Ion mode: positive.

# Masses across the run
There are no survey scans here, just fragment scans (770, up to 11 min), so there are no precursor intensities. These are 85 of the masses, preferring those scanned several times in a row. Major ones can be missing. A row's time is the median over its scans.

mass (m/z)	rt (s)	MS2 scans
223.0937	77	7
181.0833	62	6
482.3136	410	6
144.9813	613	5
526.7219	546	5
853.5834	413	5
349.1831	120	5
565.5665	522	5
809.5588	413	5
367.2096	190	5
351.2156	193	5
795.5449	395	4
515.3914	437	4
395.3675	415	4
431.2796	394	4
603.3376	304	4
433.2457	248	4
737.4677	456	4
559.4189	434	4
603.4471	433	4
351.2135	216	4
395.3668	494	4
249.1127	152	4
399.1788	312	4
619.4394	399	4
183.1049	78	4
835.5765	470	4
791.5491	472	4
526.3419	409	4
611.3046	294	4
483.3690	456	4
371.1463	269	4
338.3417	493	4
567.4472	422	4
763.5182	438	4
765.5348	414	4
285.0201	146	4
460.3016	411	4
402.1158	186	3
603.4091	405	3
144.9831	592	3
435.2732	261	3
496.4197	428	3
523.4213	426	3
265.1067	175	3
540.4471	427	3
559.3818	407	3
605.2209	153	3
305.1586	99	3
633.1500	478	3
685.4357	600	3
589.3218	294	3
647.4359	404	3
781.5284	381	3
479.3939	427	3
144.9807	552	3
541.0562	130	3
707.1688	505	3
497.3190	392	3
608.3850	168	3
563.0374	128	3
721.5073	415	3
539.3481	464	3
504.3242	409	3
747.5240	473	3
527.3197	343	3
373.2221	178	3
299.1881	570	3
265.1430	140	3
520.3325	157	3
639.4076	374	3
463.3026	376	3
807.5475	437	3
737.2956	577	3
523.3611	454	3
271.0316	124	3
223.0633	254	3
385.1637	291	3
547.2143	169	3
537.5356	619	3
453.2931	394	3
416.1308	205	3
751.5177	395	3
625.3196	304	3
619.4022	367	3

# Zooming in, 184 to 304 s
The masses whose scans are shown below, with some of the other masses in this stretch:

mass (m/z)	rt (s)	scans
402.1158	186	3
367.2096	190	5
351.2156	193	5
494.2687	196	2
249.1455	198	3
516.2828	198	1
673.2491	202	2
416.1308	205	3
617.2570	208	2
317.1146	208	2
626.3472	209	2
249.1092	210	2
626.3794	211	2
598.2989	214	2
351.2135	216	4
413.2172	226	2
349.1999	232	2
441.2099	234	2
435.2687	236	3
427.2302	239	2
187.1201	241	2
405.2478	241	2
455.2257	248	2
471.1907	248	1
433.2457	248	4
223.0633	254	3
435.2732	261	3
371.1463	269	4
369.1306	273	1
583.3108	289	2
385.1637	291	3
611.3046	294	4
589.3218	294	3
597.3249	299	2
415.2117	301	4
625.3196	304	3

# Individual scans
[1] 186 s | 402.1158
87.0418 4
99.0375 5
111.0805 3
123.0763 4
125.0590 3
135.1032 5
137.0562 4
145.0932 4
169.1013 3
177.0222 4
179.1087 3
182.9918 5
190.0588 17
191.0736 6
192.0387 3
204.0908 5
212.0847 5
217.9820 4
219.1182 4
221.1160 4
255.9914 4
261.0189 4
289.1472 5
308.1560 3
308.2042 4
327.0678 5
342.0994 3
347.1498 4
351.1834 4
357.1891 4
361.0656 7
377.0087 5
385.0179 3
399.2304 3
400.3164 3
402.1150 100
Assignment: Low-mass fragments fit 169.1013 C13H13+, 111.0805 C7H11O+. Formula: undetermined. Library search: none.

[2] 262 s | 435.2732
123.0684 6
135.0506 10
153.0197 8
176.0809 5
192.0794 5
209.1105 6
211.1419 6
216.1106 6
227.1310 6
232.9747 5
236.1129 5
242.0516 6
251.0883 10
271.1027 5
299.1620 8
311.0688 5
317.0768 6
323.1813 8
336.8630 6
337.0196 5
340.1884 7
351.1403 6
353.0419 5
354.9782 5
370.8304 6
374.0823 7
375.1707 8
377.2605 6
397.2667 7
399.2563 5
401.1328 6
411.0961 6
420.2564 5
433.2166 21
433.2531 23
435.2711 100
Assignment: Tentative composition C23H40NaO6+. This scan alone may not settle the call.

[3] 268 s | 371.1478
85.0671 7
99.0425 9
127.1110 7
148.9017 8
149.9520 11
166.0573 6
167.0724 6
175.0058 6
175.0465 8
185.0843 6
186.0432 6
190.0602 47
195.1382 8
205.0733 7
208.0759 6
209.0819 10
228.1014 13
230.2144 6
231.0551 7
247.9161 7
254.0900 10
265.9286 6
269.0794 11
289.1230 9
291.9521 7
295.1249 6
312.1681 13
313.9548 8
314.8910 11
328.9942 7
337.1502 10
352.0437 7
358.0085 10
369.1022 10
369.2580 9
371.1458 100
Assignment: Tentative composition C19H24NaO6+. This scan alone may not settle the call.

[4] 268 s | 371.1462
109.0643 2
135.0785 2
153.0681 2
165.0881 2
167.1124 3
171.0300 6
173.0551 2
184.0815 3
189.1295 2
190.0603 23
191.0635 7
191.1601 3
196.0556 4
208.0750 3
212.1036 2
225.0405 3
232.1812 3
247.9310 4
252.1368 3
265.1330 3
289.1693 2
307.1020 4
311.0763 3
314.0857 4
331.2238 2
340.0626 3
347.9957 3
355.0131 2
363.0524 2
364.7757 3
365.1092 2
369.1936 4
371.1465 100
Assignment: Tentative composition C19H24NaO6+. This scan alone may not settle the call.

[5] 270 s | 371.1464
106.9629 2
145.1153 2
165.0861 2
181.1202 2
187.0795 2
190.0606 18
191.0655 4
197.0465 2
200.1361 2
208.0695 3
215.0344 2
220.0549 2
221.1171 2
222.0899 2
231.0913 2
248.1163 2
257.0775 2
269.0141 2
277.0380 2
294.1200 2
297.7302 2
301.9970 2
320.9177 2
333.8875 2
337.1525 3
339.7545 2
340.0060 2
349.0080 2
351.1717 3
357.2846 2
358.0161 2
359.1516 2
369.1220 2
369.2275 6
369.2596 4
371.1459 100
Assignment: Tentative composition C19H24NaO6+.

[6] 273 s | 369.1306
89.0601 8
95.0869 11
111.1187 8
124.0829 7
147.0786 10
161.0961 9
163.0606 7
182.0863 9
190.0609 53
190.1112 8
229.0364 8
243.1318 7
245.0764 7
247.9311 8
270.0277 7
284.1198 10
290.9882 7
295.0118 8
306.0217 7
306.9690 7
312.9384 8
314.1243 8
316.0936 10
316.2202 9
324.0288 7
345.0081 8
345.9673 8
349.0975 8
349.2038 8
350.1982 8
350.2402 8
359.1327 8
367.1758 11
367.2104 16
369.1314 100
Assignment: Tentative composition C19H22NaO6+.

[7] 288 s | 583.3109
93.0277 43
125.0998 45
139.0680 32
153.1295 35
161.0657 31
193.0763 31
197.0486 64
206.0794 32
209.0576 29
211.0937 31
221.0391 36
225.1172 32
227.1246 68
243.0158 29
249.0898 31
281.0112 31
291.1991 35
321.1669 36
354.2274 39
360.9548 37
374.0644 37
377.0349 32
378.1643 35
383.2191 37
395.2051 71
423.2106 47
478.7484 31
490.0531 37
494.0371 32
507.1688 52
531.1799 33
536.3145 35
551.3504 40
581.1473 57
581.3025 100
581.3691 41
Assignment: Tentative composition C28H48NaO11+. This ion alone may not settle the call.

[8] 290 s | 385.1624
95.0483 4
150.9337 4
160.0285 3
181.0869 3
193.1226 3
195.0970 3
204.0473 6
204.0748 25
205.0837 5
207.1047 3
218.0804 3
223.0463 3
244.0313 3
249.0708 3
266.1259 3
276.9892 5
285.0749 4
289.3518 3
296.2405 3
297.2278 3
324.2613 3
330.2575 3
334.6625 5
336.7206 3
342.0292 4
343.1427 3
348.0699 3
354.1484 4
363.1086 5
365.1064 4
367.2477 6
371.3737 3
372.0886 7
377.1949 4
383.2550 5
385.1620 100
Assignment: Tentative composition C20H26NaO6+.

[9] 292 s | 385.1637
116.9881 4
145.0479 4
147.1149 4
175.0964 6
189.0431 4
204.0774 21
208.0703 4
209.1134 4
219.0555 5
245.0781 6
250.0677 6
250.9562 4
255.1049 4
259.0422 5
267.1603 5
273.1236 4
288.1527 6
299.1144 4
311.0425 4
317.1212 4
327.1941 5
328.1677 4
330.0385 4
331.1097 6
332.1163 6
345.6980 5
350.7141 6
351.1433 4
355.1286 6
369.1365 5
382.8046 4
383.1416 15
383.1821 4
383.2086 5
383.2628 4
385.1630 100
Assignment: Tentative composition C20H26NaO6+. This scan alone may not settle the call.

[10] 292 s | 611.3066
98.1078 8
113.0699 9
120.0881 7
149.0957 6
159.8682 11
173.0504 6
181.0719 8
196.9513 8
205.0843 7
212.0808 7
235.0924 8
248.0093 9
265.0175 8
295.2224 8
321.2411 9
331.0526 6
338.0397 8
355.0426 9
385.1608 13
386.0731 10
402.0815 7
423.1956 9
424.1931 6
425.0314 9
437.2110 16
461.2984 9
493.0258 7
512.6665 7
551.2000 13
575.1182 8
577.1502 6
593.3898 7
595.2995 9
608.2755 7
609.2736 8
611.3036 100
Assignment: Tentative composition C29H48NaO12+. This scan alone may not settle the call.

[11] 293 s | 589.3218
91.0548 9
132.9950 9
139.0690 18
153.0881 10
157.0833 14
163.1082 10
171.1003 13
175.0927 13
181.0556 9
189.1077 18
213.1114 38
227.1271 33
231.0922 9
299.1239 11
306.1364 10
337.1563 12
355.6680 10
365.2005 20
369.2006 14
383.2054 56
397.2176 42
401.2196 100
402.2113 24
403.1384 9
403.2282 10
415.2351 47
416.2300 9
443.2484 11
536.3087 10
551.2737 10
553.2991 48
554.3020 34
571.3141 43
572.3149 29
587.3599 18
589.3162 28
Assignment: Ion formula C29H49O12+; adduct and structure open. This scan alone may not settle the call.

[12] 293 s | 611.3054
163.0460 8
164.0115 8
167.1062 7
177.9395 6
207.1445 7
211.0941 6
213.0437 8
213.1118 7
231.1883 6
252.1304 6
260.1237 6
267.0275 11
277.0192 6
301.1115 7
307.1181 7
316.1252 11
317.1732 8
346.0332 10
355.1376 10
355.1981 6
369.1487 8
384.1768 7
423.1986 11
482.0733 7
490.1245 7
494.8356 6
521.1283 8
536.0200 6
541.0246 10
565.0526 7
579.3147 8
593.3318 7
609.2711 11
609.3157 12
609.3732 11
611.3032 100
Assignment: Tentative composition C29H48NaO12+. This scan alone may not settle the call.

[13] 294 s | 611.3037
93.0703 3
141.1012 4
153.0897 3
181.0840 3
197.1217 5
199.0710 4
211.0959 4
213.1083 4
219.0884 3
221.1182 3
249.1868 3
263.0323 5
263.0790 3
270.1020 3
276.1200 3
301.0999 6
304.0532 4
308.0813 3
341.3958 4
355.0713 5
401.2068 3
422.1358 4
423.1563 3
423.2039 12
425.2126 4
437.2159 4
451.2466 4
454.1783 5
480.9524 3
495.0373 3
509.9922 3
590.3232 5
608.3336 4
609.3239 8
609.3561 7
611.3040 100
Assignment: Tentative composition C29H48NaO12+. This scan alone may not settle the call.

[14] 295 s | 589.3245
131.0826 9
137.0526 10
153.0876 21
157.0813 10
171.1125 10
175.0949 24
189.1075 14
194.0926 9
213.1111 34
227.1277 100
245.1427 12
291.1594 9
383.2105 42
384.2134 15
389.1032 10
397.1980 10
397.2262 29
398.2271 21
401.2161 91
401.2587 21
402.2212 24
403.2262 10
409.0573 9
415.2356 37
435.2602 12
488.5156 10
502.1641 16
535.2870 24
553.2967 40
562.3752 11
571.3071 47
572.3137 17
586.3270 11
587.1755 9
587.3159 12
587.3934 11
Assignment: Tentative composition C29H49O12+. This scan alone may not settle the call.

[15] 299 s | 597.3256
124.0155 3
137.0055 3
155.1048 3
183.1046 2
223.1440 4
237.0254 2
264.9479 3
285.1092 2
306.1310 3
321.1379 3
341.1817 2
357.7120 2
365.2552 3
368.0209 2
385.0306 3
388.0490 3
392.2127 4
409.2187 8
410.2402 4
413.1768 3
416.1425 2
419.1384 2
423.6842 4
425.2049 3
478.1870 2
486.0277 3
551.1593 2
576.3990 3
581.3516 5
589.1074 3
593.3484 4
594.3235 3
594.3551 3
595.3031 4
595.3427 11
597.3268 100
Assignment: Ion formula C29H50NaO11+; adduct and structure open. This scan alone may not settle the call.

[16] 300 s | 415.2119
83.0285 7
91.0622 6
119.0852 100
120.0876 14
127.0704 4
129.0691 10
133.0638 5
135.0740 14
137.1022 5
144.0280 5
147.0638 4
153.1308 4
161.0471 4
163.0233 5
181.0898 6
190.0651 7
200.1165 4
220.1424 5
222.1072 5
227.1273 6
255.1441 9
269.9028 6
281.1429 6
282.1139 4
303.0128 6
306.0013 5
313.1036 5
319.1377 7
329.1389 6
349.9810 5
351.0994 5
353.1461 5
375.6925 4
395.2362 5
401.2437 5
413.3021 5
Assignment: Likely formula C24H30O6 ([M+H]+, ion C24H31O6+). Estimated probability 0.79.
Peaks: 329.1389 = C19H21O5+; 227.1273 = C12H19O4+; 163.0233 = C5H7O6+; 133.0638 = C9H9O+; 129.0691 = C10H9+; 119.0852 = C9H11+

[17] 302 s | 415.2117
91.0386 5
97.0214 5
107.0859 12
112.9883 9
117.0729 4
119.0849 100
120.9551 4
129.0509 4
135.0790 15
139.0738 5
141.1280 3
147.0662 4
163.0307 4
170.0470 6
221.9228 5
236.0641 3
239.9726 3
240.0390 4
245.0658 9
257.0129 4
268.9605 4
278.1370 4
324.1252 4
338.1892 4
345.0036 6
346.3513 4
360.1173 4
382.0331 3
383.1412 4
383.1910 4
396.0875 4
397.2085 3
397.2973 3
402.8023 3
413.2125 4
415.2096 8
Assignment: Ion formula C24H31O6+; adduct and structure open. This scan alone may not settle the call. Estimated probability 0.94.
Peaks: 415.2096 = C24H31O6+ precursor; 119.0849 = C9H11+; 107.0859 = C8H11+; 91.0386 = C3H7O3+

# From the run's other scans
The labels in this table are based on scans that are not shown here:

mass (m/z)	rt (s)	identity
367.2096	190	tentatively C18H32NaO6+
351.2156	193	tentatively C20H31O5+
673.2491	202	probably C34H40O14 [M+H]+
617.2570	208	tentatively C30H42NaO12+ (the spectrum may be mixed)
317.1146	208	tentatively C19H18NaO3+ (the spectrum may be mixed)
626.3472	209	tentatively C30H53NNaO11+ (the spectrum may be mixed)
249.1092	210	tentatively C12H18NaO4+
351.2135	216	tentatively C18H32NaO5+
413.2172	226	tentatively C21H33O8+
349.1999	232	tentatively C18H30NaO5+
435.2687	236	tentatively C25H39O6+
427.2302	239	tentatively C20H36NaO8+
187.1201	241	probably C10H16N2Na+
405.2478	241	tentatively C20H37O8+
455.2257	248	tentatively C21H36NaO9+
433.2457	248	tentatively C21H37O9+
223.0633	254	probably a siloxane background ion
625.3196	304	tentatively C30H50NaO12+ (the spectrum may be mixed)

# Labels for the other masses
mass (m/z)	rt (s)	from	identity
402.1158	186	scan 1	no label
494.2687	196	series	likely a PEG-type polymer or detergent, one of a series 44.026 Da apart in neutral mass
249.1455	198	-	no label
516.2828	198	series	likely a PEG-type polymer or detergent, one of a series 44.026 Da apart in neutral mass
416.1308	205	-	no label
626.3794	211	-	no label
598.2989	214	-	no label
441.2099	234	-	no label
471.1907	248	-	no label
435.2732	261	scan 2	tentatively C23H40NaO6+
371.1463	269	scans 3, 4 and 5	tentatively C19H24NaO6+
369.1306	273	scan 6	tentatively C19H22NaO6+
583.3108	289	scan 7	tentatively C28H48NaO11+
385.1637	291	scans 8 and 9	tentatively C20H26NaO6+
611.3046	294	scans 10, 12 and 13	tentatively C29H48NaO12+
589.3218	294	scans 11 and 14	probably C29H49O12+
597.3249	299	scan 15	probably C29H50NaO11+
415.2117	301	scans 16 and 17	probably C24H30O6 [M+H]+